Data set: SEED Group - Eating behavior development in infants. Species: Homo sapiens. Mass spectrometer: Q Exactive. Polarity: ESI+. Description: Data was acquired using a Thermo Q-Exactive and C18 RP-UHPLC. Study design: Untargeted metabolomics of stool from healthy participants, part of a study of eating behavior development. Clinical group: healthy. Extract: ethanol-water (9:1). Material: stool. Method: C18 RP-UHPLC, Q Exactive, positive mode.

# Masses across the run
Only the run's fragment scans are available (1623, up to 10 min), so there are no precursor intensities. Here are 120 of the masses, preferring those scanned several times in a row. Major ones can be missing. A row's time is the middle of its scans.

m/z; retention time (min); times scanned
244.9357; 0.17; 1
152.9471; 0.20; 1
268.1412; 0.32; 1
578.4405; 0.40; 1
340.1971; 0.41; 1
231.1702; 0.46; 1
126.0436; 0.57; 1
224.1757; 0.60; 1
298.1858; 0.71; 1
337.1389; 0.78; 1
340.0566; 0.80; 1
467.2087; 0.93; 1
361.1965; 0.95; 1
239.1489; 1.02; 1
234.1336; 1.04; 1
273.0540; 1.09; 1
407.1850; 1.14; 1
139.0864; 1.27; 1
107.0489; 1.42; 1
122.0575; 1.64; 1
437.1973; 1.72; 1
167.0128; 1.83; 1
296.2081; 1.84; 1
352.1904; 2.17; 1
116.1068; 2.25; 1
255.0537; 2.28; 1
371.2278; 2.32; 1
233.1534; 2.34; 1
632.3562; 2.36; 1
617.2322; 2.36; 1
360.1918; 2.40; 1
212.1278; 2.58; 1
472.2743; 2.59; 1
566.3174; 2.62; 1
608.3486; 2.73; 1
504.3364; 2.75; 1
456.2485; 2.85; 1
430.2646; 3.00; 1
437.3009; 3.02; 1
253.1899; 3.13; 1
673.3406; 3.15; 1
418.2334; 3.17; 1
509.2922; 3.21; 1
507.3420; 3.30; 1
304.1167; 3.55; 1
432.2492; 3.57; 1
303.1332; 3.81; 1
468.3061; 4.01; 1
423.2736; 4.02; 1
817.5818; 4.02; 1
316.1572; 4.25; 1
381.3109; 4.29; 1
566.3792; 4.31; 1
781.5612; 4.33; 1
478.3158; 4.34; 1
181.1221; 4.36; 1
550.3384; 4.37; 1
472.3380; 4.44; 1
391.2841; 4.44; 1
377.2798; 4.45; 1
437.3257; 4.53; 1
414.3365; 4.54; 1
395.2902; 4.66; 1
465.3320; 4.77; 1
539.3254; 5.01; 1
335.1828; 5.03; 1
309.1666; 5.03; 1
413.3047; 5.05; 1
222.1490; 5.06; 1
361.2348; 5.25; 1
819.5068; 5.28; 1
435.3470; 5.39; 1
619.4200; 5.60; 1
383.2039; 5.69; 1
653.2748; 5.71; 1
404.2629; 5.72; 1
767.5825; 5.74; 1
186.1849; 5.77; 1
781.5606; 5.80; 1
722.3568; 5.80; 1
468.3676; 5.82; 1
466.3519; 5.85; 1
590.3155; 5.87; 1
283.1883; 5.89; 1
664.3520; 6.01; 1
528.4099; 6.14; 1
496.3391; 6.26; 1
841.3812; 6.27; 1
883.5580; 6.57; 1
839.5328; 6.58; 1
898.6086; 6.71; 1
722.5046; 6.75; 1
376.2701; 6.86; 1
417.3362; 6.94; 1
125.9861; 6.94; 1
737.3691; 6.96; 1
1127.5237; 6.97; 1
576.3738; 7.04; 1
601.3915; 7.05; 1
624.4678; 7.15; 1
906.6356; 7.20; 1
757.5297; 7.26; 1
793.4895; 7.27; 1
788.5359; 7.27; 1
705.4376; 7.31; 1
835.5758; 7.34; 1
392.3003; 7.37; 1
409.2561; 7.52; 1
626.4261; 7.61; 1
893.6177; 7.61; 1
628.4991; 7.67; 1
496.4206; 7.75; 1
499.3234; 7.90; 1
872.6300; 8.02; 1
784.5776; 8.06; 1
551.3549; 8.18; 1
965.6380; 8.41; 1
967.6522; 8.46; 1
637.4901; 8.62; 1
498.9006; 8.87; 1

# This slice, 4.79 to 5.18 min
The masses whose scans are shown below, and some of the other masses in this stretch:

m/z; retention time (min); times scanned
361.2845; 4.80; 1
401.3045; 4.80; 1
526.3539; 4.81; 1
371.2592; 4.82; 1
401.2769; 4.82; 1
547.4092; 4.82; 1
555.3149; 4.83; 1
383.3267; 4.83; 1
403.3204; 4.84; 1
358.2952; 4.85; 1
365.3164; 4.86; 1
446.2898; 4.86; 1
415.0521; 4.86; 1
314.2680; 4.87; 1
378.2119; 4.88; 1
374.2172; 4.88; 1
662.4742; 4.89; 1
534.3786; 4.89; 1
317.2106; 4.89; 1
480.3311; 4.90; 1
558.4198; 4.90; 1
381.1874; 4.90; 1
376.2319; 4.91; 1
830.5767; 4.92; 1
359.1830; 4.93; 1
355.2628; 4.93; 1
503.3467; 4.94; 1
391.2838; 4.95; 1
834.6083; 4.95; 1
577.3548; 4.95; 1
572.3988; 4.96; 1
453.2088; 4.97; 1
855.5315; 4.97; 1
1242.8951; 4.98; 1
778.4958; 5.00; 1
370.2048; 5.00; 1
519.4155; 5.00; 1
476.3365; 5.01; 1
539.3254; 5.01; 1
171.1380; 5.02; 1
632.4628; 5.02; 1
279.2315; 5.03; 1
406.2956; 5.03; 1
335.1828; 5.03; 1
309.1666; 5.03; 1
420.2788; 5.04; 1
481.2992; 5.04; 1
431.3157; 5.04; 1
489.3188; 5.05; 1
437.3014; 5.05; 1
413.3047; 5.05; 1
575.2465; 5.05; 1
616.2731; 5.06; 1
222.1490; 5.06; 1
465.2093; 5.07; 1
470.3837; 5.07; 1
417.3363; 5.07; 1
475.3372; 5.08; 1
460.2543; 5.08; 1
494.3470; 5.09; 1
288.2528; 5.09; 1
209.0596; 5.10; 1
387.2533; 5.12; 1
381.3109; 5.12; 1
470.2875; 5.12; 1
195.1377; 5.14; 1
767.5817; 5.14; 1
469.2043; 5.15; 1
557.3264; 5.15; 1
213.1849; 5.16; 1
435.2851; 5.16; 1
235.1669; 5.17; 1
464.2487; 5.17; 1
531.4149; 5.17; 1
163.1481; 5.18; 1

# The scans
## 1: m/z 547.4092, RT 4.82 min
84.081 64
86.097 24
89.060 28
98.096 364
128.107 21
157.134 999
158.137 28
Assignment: Tentative composition C32H55N2O5+.
Peaks: 84.081 C5H10N+ | 98.096 C6H12N+ | 157.134 C8H17N2O+

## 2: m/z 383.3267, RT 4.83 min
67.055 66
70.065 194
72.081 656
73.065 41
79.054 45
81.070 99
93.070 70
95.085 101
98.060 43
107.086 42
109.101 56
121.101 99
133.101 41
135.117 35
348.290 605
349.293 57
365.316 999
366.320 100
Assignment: Ion C22H43N2O3+, likely [M+H]+ of C22H42N2O3; structure open.
Peaks: 67.055 C5H7+ | 70.065 C4H8N+ | 72.081 C4H10N+ | 73.065 C4H9O+ | 79.054 C6H7+ | 81.070 C6H9+ | 93.070 C7H9+ | 95.085 C7H11+ | 98.060 C5H8NO+ | 107.086 C8H11+ | 109.101 C8H13+ | 121.101 C9H13+ | 133.101 C10H13+ | 348.290 C22H38NO2+ (H2O + NH3 lost) | 365.316 C22H41N2O2+ (H2O lost)

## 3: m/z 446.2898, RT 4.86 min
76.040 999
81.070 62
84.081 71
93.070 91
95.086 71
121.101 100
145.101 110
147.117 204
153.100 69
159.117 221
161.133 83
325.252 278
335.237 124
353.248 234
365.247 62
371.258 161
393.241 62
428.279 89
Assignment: Ion formula C26H40NO5+; adduct and structure open.
Peaks: 76.040 C2H6NO2+ | 81.070 C6H9+ | 84.081 C5H10N+ | 93.070 C7H9+ | 95.086 C7H11+ | 121.101 C9H13+ | 145.101 C11H13+ | 147.117 C11H15+ | 159.117 C12H15+ | 161.133 C12H17+ | 325.252 C23H33O+ (C3H7NO4 lost) | 335.237 C24H31O+ | 353.248 C24H33O2+ (C2H7NO3 lost) | 365.247 C25H33O2+ | 371.258 C24H35O3+ (C2H5NO2 lost) | 393.241 C26H33O3+ (2 H2O + NH3 lost) | 428.279 C26H38NO4+ (H2O lost)

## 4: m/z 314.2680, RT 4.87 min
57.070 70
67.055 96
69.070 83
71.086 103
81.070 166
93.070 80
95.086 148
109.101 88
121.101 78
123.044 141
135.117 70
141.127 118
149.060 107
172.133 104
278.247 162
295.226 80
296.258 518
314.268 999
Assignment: Ion formula C18H36NO3+; adduct and structure open.
Peaks: 57.070 C4H9+ | 67.055 C5H7+ | 69.070 C5H9+ | 71.086 C5H11+ | 81.070 C6H9+ | 93.070 C7H9+ | 95.086 C7H11+ | 109.101 C8H13+ | 121.101 C9H13+ | 123.044 C7H7O2+ | 135.117 C10H15+ | 141.127 C9H17O+ (C9H19NO2 lost) | 172.133 C9H18NO2+ (C9H18O lost) | 278.247 C18H32NO+ (2 H2O lost) | 296.258 C18H34NO2+ (H2O lost) | 314.268 precursor

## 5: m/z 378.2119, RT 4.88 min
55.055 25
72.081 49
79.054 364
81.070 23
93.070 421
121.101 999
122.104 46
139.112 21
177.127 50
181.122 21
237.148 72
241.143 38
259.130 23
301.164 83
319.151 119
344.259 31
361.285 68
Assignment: Ion C17H32NO8+, likely [M+NH4]+ of C17H28O8; structure open. Class: Carboxylic acids and derivatives.
Peaks: 79.054 C6H7+ | 93.070 C7H9+ | 121.101 C9H13+ | 177.127 C12H17O+ | 237.148 C14H21O3+ | 301.164 C15H25O6+ (C2H7NO2 lost)
Candidates for C17H28O8 [M+NH4]+, with the chance of each: 4,6,8-triacetyloxynonan-2-yl acetate, CC(=O)OC(C)CC(CC(CC(C)OC(C)=O)OC(C)=O)OC(C)=O: 0.21 | [5-acetyloxy-3,3-bis(2-acetyloxyethyl)pentyl] acetate, CC(=O)OCCC(CCOC(C)=O)(CCOC(C)=O)CCOC(C)=O: 0.14 | [(2R,3R,4R,5S)-3,4,5-triacetyloxynonan-2-yl] acetate, CCCCC(OC(C)=O)C(OC(C)=O)C(OC(C)=O)C(C)OC(C)=O: 0.06 | other: 0.59

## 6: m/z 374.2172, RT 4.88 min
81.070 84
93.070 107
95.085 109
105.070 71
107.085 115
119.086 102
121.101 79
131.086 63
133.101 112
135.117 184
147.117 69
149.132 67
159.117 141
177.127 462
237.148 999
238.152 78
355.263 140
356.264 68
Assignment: Ion C18H32NO7+, likely [M+NH4]+ of C18H28O7; structure open.
Peaks: 81.070 C6H9+ | 93.070 C7H9+ | 95.085 C7H11+ | 105.070 C8H9+ | 107.085 C8H11+ | 119.086 C9H11+ | 121.101 C9H13+ | 131.086 C10H11+ | 133.101 C10H13+ | 135.117 C10H15+ | 147.117 C11H15+ | 149.132 C11H17+ | 159.117 C12H15+ | 177.127 C12H17O+ (C6H15NO6 lost) | 237.148 C14H21O3+ (C4H11NO4 lost)

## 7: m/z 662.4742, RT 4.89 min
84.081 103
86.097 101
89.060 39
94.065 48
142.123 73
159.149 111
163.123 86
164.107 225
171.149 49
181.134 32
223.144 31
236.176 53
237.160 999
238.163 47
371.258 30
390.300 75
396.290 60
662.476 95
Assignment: Small ions: 164.107 C10H14NO+, 163.123 C10H15N2+, 159.149 C8H19N2O+, 142.123 C8H16NO+, 86.097 C5H12N+, 84.081 C5H10N+. Tentative formulas, best first: C37H64N3O7+, score 0.18.

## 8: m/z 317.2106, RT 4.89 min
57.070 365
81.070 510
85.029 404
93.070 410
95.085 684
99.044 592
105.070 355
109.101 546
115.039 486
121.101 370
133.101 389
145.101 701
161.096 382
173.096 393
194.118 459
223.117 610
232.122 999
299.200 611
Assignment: Losses from the precursor: H2O to 299.200. Small ions: 145.101 C11H13+, 133.101 C10H13+, 121.101 C9H13+, 115.039 C5H7O3+, 109.101 C8H13+, 105.070 C8H9+, 99.044 C5H7O2+, 95.085 C7H11+, 93.070 C7H9+, 85.029 C4H5O2+, 81.070 C6H9+, 57.070 C4H9+.

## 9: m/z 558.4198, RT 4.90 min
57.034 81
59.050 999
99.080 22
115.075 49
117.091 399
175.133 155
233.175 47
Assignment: PPG (9), CC(O)COC(C)COC(C)COC(C)COC(C)COC(C)COC(C)COC(C)COC(C)CO; C27H56O10, [M+NH4]+. No standard was run.
Peaks: 57.034 C3H5O+ | 59.050 C3H7O+ | 115.075 C6H11O2+ | 117.091 C6H13O2+ | 175.133 C9H19O3+ | 233.175 C12H25O4+
Candidates for C27H56O10 [M+NH4]+, with the chance of each: PPG (9), CC(O)COC(C)COC(C)COC(C)COC(C)COC(C)COC(C)COC(C)COC(C)CO: 0.97 | other: 0.03

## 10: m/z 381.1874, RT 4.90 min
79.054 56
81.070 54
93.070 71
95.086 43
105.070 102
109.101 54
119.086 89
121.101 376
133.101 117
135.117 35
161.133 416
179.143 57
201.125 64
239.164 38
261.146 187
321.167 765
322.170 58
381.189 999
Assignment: Ion C18H30NaO7+, likely [M+Na]+ of C18H30O7; structure open.
Peaks: 79.054 C6H7+ | 81.070 C6H9+ | 93.070 C7H9+ | 95.086 C7H11+ | 105.070 C8H9+ | 109.101 C8H13+ | 119.086 C9H11+ | 121.101 C9H13+ | 133.101 C10H13+ | 135.117 C10H15+ | 161.133 C12H17+ | 179.143 C12H19O+ | 201.125 C12H18NaO+ (C6H12O6 lost) | 239.164 C14H23O3+ (C4H7NaO4 lost) | 261.146 C14H22NaO3+ (C4H8O4 lost) | 321.167 C16H26NaO5+ (C2H4O2 lost) | 381.189 precursor

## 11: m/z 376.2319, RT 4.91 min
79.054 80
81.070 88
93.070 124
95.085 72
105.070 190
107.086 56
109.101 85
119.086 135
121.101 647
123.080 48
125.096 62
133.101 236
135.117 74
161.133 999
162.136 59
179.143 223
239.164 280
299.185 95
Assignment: Elutes with scan 10, and the two masses fit one molecule, C18H30O7, as [M+Na]+ there and [M+NH4]+ here. The ion is then C18H34NO7+.
Peaks: 79.054 C6H7+ | 81.070 C6H9+ | 93.070 C7H9+ | 95.085 C7H11+ | 105.070 C8H9+ | 107.086 C8H11+ | 109.101 C8H13+ | 119.086 C9H11+ | 121.101 C9H13+ | 123.080 C8H11O+ | 125.096 C8H13O+ | 133.101 C10H13+ | 135.117 C10H15+ | 161.133 C12H17+ | 179.143 C12H19O+ (C6H15NO6 lost) | 239.164 C14H23O3+ (C4H11NO4 lost) | 299.185 C16H27O5+ (C2H7NO2 lost)

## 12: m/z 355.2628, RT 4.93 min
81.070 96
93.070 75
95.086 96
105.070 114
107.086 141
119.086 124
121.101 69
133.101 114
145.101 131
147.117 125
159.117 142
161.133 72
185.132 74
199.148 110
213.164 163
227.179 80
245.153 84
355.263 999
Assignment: Ion formula C24H35O2+; adduct and structure open. Class: Steroids and steroid derivatives.
Peaks: 81.070 C6H9+ | 93.070 C7H9+ | 95.086 C7H11+ | 105.070 C8H9+ | 107.086 C8H11+ | 119.086 C9H11+ | 121.101 C9H13+ | 133.101 C10H13+ | 145.101 C11H13+ | 147.117 C11H15+ | 159.117 C12H15+ (C12H20O2 lost) | 161.133 C12H17+ (C12H18O2 lost) | 185.132 C14H17+ (C10H18O2 lost) | 199.148 C15H19+ (C9H16O2 lost) | 213.164 C16H21+ (C8H14O2 lost) | 227.179 C17H23+ (C7H12O2 lost) | 245.153 C16H21O2+ (C8H14 lost) | 355.263 precursor

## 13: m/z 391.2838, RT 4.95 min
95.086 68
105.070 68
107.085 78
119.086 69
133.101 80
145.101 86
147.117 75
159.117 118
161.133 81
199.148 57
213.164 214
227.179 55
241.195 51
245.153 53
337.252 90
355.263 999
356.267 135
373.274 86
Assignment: Level 2: cholic acid | C24H40O5 | [M+H-H2O]+ | CC(CCC(=O)O)C1CCC2C3C(O)CC4CC(O)CCC4(C)C3CC(O)C12C The spectrum does not separate it from CC(CCC(=O)O)C1CCC2(O)C3C(O)CC4CC(O)CCC4(C)C3CCC12C.
Peaks: 95.086 C7H11+ | 105.070 C8H9+ | 107.085 C8H11+ | 119.086 C9H11+ | 133.101 C10H13+ | 145.101 C11H13+ | 147.117 C11H15+ | 159.117 C12H15+ | 161.133 C12H17+ | 199.148 C15H19+ (C9H20O4 lost) | 213.164 C16H21+ (C8H18O4 lost) | 227.179 C17H23+ (C7H16O4 lost) | 241.195 C18H25+ (C6H14O4 lost) | 245.153 C16H21O2+ (C8H18O2 lost) | 337.252 C24H33O+ (3 H2O lost) | 355.263 C24H35O2+ (2 H2O lost)

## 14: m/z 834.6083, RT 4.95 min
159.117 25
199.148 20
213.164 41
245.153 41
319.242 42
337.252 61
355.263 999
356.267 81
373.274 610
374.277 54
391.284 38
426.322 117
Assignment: Appears at about the same time as scan 13, and the two masses fit one molecule, C24H40O5, as [M+H-H2O]+ there and [2M+NH4]+ here. That would make the ion C48H84NO10+.
Peaks: 213.164 C16H21+ | 245.153 C16H21O2+ | 319.242 C24H31+ | 337.252 C24H33O+ | 355.263 C24H35O2+ | 373.274 C24H37O3+ | 426.322 C24H44NO5+

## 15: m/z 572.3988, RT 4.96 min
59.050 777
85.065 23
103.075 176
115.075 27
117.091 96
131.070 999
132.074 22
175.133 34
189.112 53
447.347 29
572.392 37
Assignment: Ion C27H58NO11+, likely [M+NH4]+ of C27H54O11; structure open.
Peaks: 59.050 C3H7O+ | 103.075 C5H11O2+ | 117.091 C6H13O2+ | 131.070 C6H11O3+ | 189.112 C9H17O4+
Candidates for C27H54O11 [M+NH4]+, with the chance of each: CC(O)COC(C)COC(C)COC(C)COC(C)COC(C)COC(C)COC(C)COC(C)C(=O)O (in silico): 0.10 | CC(O)COC(C)COC(C)COC(C)C(=O)OC(C)COC(C)COC(C)COC(C)COC(C)CO: 0.08 | CC(O)COC(C)COC(C)COC(C)COC(C)COC(C)COC(C)COC(C)COCCC(=O)O: 0.07 | other: 0.75

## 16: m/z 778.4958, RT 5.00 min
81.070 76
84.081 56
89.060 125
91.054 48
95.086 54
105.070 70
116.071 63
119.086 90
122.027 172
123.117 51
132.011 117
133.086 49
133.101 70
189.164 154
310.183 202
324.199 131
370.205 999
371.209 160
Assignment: Small ions: 133.101 C10H13+, 123.117 C9H15+, 119.086 C9H11+, 116.071 C5H10NO2+, 105.070 C8H9+, 95.086 C7H11+, 89.060 C4H9O2+, 84.081 C5H10N+, 81.070 C6H9+.

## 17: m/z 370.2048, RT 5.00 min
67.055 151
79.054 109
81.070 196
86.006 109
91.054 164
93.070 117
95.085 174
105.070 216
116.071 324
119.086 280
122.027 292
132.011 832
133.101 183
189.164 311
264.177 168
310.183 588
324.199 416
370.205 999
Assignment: Ion formula C19H32NO4S+; adduct and structure open. Class: Carboxylic acids and derivatives.
Peaks: 67.055 C5H7+ | 79.054 C6H7+ | 81.070 C6H9+ | 86.006 C3H4NS+ | 91.054 C7H7+ | 93.070 C7H9+ | 95.085 C7H11+ | 105.070 C8H9+ | 116.071 C5H10NO2+ | 119.086 C9H11+ | 122.027 C3H8NO2S+ | 132.011 C4H6NO2S+ | 133.101 C10H13+ | 189.164 C14H21+ (C5H11NO4S lost) | 264.177 C16H26NS+ (C3H6O4 lost) | 310.183 C17H28NO2S+ (C2H4O2 lost) | 324.199 C18H30NO2S+ (CH2O2 lost) | 370.205 precursor

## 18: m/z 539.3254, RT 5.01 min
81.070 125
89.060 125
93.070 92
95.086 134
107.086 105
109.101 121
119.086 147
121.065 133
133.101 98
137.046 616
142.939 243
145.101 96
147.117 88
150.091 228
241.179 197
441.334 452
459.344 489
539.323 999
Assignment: Small ions: 150.091 C9H12NO+, 147.117 C11H15+, 145.101 C11H13+, 137.046 C5H5N4O+, 133.101 C10H13+, 121.065 C8H9O+, 119.086 C9H11+, 109.101 C8H13+, 107.086 C8H11+, 95.086 C7H11+, 93.070 C7H9+, 89.060 C4H9O2+, 81.070 C6H9+. Possible markers: 89.060 (polyethylene glycol unit).

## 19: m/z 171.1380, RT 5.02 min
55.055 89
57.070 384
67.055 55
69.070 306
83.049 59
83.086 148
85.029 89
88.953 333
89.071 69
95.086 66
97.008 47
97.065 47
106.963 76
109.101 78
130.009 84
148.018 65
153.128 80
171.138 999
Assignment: Ion formula C10H19O2+; adduct and structure open.
Peaks: 55.055 C4H7+ (C6H12O2 lost) | 57.070 C4H9+ (C6H10O2 lost) | 67.055 C5H7+ (C5H12O2 lost) | 69.070 C5H9+ (C5H10O2 lost) | 83.049 C5H7O+ (C5H12O lost) | 83.086 C6H11+ (C4H8O2 lost) | 85.029 C4H5O2+ (C6H14 lost) | 95.086 C7H11+ (C3H8O2 lost) | 97.065 C6H9O+ (C4H10O lost) | 109.101 C8H13+ (C2H6O2 lost) | 153.128 C10H17O+ (H2O lost) | 171.138 precursor

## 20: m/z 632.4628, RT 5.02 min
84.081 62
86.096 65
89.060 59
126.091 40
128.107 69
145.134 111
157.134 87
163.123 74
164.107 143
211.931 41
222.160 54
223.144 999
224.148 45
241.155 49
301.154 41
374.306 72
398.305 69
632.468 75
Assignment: Tentative formulas, best first: C36H62N3O6+, score 0.54. Under C36H62N3O6+: peaks explained: 398.305 C26H40NO2+, 374.306 C24H40NO2+, 301.154 C17H21N2O3+, 241.155 C12H21N2O3+, 223.144 C12H19N2O2+, 222.160 C12H20N3O+, 164.107 C10H14NO+, 163.123 C10H15N2+, 157.134 C8H17N2O+, 145.134 C7H17N2O+, 128.107 C7H14NO+, 126.091 C7H12NO+, 86.096 C5H12N+, 84.081 C5H10N+.

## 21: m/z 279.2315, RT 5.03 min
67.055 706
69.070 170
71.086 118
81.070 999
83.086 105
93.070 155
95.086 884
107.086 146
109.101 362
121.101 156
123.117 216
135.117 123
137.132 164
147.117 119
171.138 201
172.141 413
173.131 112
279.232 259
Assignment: Ion formula C18H31O2+; adduct and structure open. Class: Fatty Acyls.
Peaks: 67.055 C5H7+ | 69.070 C5H9+ | 71.086 C5H11+ | 81.070 C6H9+ (C12H22O2 lost) | 83.086 C6H11+ (C12H20O2 lost) | 93.070 C7H9+ (C11H22O2 lost) | 95.086 C7H11+ (C11H20O2 lost) | 107.086 C8H11+ (C10H20O2 lost) | 109.101 C8H13+ (C10H18O2 lost) | 121.101 C9H13+ (C9H18O2 lost) | 123.117 C9H15+ (C9H16O2 lost) | 135.117 C10H15+ (C8H16O2 lost) | 137.132 C10H17+ (C8H14O2 lost) | 147.117 C11H15+ (C7H16O2 lost) | 171.138 C10H19O2+ (C8H12 lost) | 279.232 precursor

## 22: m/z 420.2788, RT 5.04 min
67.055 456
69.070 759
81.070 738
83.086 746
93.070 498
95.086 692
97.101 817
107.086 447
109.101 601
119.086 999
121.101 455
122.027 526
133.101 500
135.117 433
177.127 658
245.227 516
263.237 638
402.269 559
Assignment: Ion C21H42NO5S+, likely [M+H]+ of C21H41NO5S; structure open.
Peaks: 67.055 C5H7+ | 69.070 C5H9+ | 81.070 C6H9+ | 83.086 C6H11+ | 93.070 C7H9+ | 95.086 C7H11+ | 97.101 C7H13+ | 107.086 C8H11+ | 109.101 C8H13+ | 119.086 C9H11+ | 121.101 C9H13+ | 122.027 C3H8NO2S+ | 133.101 C10H13+ | 135.117 C10H15+ | 177.127 C12H17O+ | 245.227 C18H29+ | 263.237 C18H31O+

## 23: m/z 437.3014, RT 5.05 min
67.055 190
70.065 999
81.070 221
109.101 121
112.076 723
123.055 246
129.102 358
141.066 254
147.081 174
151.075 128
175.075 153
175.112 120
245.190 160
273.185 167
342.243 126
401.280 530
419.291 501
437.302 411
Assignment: Tentative composition C24H41N2O5+.
Peaks: 67.055 C5H7+ | 70.065 C4H8N+ | 81.070 C6H9+ | 109.101 C8H13+ | 112.076 C6H10NO+ | 123.055 C6H7N2O+ | 129.102 C6H13N2O+ | 141.066 C6H9N2O2+ | 147.081 C10H11O+ | 151.075 C9H11O2+ | 175.075 C11H11O2+ | 175.112 C12H15O+ | 245.190 C17H25O+ (C7H16N2O4 lost) | 273.185 C18H25O2+ (C6H16N2O3 lost) | 342.243 C22H32NO2+ | 401.280 C24H37N2O3+ (2 H2O lost) | 419.291 C24H39N2O4+ (H2O lost) | 437.302 precursor

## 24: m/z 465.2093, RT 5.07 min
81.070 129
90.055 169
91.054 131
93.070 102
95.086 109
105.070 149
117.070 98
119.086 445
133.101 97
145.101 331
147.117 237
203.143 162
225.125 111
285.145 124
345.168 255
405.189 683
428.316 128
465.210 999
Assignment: Ion C22H34NaO9+, likely [M+Na]+ of C22H34O9; structure open.
Peaks: 81.070 C6H9+ | 91.054 C7H7+ | 93.070 C7H9+ | 95.086 C7H11+ | 105.070 C8H9+ | 117.070 C9H9+ | 119.086 C9H11+ | 133.101 C10H13+ | 145.101 C11H13+ | 147.117 C11H15+ | 203.143 C14H19O+ | 225.125 C14H18NaO+ | 285.145 C16H22NaO3+ (C6H12O6 lost) | 345.168 C18H26NaO5+ (C4H8O4 lost) | 405.189 C20H30NaO7+ (C2H4O2 lost) | 465.210 precursor

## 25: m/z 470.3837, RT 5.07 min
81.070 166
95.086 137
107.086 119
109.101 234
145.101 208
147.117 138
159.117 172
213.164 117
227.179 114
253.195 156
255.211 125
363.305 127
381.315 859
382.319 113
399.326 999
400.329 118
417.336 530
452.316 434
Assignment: Ion C27H52NO5+, likely [M+NH4]+ of C27H48O5; structure open. Class: Steroids and steroid derivatives.
Peaks: 81.070 C6H9+ | 95.086 C7H11+ | 107.086 C8H11+ | 109.101 C8H13+ | 145.101 C11H13+ | 147.117 C11H15+ | 159.117 C12H15+ | 213.164 C16H21+ | 227.179 C17H23+ | 253.195 C19H25+ | 255.211 C19H27+ | 381.315 C27H41O+ | 399.326 C27H43O2+ | 417.336 C27H45O3+ (2 H2O + NH3 lost)
Candidates for C27H48O5 [M+NH4]+, with the chance of each: 5beta-Bufol, CC(CCCC(C)(O)CO)C1CCC2C3C(O)CC4CC(O)CCC4(C)C3CC(O)C12C: 0.14 | 5b-Cholestane-3a,7a,12a,24,25-pentol, CC(CCC(O)C(C)(C)O)C1CCC2C3C(O)CC4CC(O)CCC4(C)C3CC(O)C12C: 0.08 | 5b-Cholestane-3a,7a,12a,23R,25-pentol, CC(CC(O)CC(C)(C)O)C1CCC2C3C(O)CC4CC(O)CCC4(C)C3CC(O)C12C: 0.05 | 5beta-cholestane-3alpha,7alpha,12alpha,24,26-pentol, CC(CO)C(O)CCC(C)C1CCC2C3C(O)CC4CC(O)CCC4(C)C3CC(O)C12C: 0.04 | other: 0.69

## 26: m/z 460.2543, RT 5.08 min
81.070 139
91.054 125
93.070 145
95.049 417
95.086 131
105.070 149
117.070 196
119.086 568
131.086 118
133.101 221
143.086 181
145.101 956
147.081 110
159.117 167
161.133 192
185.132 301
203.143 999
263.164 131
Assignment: Appears at about the same time as scan 24, and the two masses fit one molecule, C22H34O9, as [M+Na]+ there and [M+NH4]+ here. That would make the ion C22H38NO9+.
Peaks: 81.070 C6H9+ | 91.054 C7H7+ | 93.070 C7H9+ | 95.049 C6H7O+ | 95.086 C7H11+ | 105.070 C8H9+ | 117.070 C9H9+ | 119.086 C9H11+ | 131.086 C10H11+ | 133.101 C10H13+ | 143.086 C11H11+ | 145.101 C11H13+ | 147.081 C10H11O+ | 159.117 C12H15+ | 161.133 C12H17+ | 185.132 C14H17+ | 203.143 C14H19O+ | 263.164 C16H23O3+ (C6H15NO6 lost)

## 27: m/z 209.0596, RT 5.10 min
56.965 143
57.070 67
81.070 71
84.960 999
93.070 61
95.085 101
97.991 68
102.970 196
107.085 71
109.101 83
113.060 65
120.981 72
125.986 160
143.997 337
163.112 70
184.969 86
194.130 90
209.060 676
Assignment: Small ions: 113.060 C6H9O2+, 81.070 C6H9+, 57.070 C4H9+.

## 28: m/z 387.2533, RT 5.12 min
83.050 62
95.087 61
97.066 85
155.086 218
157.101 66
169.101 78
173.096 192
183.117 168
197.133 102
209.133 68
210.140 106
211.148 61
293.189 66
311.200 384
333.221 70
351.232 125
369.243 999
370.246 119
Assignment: Ion formula C24H35O4+; adduct and structure open.
Peaks: 155.086 C12H11+ | 157.101 C12H13+ | 169.101 C13H13+ | 173.096 C12H13O+ | 183.117 C14H15+ | 197.133 C15H17+ (C9H18O4 lost) | 209.133 C16H17+ (C8H18O4 lost) | 210.140 C16H18+• | 211.148 C16H19+ (C8H16O4 lost) | 293.189 C21H25O+ | 311.200 C21H27O2+ (C3H8O2 lost) | 333.221 C24H29O+ (3 H2O lost) | 351.232 C24H31O2+ (2 H2O lost) | 369.243 C24H33O3+ (H2O lost)
Candidates, with the chance of each: 12alpha-hydroxy-3-oxochola-4,6-dien-24-oate, CC(CCC(=O)O)C1CCC2C3C=CC4=CC(=O)CCC4(C)C3CC(O)C12C as [M+H]+: 0.30 | 7alpha,12alpha-dihydroxy-3-oxochol-4-en-24-oate, CC(CCC(=O)O)C1CCC2C3C(O)CC4=CC(=O)CCC4(C)C3CC(O)C12C as [M+H-H2O]+: 0.05 | other: 0.65

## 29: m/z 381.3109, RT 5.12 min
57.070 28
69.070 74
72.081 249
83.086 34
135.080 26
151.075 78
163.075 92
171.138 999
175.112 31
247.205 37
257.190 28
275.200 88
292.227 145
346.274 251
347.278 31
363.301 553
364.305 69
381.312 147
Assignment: Ion formula C22H41N2O3+; adduct and structure open.
Peaks: 69.070 C5H9+ | 72.081 C4H10N+ | 151.075 C9H11O2+ | 163.075 C10H11O2+ | 171.138 C10H19O2+ | 292.227 C18H30NO2+ (C4H11NO lost) | 346.274 C22H36NO2+ (H2O + NH3 lost) | 363.301 C22H39N2O2+ (H2O lost) | 381.312 precursor

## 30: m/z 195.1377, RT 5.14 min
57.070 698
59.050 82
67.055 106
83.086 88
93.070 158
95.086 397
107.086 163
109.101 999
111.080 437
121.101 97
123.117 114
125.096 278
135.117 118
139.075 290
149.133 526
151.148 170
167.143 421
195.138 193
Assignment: Ion formula C12H19O2+; adduct and structure open.
Peaks: 57.070 C4H9+ (C8H10O2 lost) | 59.050 C3H7O+ (C9H12O lost) | 67.055 C5H7+ (C7H12O2 lost) | 83.086 C6H11+ (C6H8O2 lost) | 93.070 C7H9+ (C5H10O2 lost) | 95.086 C7H11+ (C5H8O2 lost) | 107.086 C8H11+ (C4H8O2 lost) | 109.101 C8H13+ (C4H6O2 lost) | 111.080 C7H11O+ (C5H8O lost) | 121.101 C9H13+ (C3H6O2 lost) | 123.117 C9H15+ (C3H4O2 lost) | 125.096 C8H13O+ (C4H6O lost) | 135.117 C10H15+ (C2H4O2 lost) | 139.075 C8H11O2+ (C4H8 lost) | 149.133 C11H17+ (CH2O2 lost) | 151.148 C11H19+ (CO2 lost) | 167.143 C11H19O+ (CO lost) | 195.138 precursor

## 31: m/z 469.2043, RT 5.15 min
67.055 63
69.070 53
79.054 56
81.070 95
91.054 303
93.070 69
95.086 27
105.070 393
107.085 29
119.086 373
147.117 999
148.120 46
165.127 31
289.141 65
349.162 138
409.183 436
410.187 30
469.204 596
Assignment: Ion C21H34NaO10+, likely [M+Na]+ of C21H34O10; structure open.
Peaks: 67.055 C5H7+ | 69.070 C5H9+ | 79.054 C6H7+ | 81.070 C6H9+ | 91.054 C7H7+ | 93.070 C7H9+ | 105.070 C8H9+ | 119.086 C9H11+ | 147.117 C11H15+ | 289.141 C15H22NaO4+ (C6H12O6 lost) | 349.162 C17H26NaO6+ (C4H8O4 lost) | 409.183 C19H30NaO8+ (C2H4O2 lost) | 469.204 precursor

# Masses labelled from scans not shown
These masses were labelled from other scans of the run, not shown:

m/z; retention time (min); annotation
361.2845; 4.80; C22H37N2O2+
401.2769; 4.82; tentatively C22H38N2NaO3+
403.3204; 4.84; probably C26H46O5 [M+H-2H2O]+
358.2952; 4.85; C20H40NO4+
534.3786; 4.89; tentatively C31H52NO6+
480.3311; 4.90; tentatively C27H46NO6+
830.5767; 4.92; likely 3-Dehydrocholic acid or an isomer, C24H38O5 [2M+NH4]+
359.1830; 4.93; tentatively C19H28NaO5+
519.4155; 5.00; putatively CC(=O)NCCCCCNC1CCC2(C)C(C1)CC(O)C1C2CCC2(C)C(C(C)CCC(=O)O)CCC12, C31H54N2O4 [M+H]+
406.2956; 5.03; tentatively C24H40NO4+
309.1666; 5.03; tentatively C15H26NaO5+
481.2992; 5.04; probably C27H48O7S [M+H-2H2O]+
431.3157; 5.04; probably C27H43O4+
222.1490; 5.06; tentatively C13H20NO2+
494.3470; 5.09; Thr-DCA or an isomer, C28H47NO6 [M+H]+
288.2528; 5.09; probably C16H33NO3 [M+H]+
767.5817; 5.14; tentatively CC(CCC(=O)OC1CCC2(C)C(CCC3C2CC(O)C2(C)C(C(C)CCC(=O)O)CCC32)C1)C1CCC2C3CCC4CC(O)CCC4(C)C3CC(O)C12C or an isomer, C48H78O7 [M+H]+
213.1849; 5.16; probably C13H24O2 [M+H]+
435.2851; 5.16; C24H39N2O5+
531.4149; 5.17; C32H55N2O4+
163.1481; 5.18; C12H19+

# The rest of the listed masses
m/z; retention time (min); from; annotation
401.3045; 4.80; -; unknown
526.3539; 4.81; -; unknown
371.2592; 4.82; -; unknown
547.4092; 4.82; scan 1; tentatively C32H55N2O5+
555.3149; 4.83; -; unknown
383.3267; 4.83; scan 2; probably C22H42N2O3 [M+H]+
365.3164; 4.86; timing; probably [M+H-H2O]+ of the molecule that gives 383.3267 (C22H42N2O3)
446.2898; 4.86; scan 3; C26H40NO5+
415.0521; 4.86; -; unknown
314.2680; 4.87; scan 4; C18H36NO3+
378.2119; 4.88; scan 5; probably C17H28O8 [M+NH4]+
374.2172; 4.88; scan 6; probably C18H28O7 [M+NH4]+
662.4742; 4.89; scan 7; unknown
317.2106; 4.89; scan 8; unknown
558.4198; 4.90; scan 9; PPG (9), C27H56O10 [M+NH4]+, usually a lab contaminant
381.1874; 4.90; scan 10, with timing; probably [M+Na]+ of the molecule that gives 376.2319 (C18H30O7)
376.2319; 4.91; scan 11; probably C18H30O7 [M+NH4]+
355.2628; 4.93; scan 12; C24H35O2+
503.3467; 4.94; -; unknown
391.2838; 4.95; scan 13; putatively cholic acid or an isomer, C24H40O5 [M+H-H2O]+
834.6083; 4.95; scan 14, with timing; probably [2M+NH4]+ of the molecule that gives 391.2838 (putatively cholic acid or an isomer)
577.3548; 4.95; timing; probably [M+Na]+ of the molecule that gives 572.3988 (C27H54O11)
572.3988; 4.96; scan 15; probably C27H54O11 [M+NH4]+
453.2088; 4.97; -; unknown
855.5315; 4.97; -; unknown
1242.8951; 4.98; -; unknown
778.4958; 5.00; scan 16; unknown
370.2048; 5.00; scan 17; C19H32NO4S+
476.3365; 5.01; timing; probably [M+H-H2O]+ of the molecule that gives 494.3470 (Thr-DCA or an isomer)
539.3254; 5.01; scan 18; unknown
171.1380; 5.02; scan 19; C10H19O2+
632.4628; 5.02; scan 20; unknown
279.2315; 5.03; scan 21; C18H31O2+
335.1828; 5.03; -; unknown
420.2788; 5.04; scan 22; probably C21H41NO5S [M+H]+
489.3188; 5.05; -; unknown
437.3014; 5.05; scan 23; tentatively C24H41N2O5+
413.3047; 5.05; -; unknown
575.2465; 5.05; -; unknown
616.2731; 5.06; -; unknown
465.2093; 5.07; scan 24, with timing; probably [M+Na]+ of the molecule that gives 460.2543 (C22H34O9)
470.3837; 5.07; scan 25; probably C27H48O5 [M+NH4]+
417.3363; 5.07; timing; probably [M+H-2H2O]+ of the molecule that gives 470.3837 (C27H48O5)
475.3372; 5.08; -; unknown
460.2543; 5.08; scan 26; probably C22H34O9 [M+NH4]+
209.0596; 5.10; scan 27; unknown
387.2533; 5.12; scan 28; C24H35O4+
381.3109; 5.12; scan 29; C22H41N2O3+
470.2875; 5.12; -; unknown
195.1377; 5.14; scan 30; C12H19O2+
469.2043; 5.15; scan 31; probably C21H34O10 [M+Na]+
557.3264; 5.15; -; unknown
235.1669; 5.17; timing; probably [M+Na]+ of the molecule that gives 213.1849 (C13H24O2)
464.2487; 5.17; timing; probably [M+NH4]+ of the molecule that gives 469.2043 (C21H34O10)

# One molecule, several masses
- At 4.83 min, 2 masses probably come from one molecule, C22H42N2O3: 383.3267 [M+H]+ and 365.3164 [M+H-H2O]+.
- At 4.91 min, 2 masses probably come from one molecule, C18H30O7: 376.2319 [M+NH4]+ and 381.1874 [M+Na]+.
- At 4.95 min, 2 masses probably come from one molecule, putatively cholic acid or an isomer (C24H40O5): 391.2838 [M+H-H2O]+ and 834.6083 [2M+NH4]+.
- At 4.96 min, 2 masses probably come from one molecule, C27H54O11: 572.3988 [M+NH4]+ and 577.3548 [M+Na]+.
- At 5.07 min, 2 masses probably come from one molecule, C27H48O5: 470.3837 [M+NH4]+ and 417.3363 [M+H-2H2O]+.
- At 5.08 min, 2 masses probably come from one molecule, C22H34O9: 460.2543 [M+NH4]+ and 465.2093 [M+Na]+.
- At 5.09 min, 2 masses probably come from one molecule, Thr-DCA or an isomer (C28H47NO6): 494.3470 [M+H]+ and 476.3365 [M+H-H2O]+.
- At 5.15 min, 2 masses probably come from one molecule, C21H34O10: 469.2043 [M+Na]+ and 464.2487 [M+NH4]+.
- At 5.16 min, 2 masses probably come from one molecule, C13H24O2: 213.1849 [M+H]+ and 235.1669 [M+Na]+.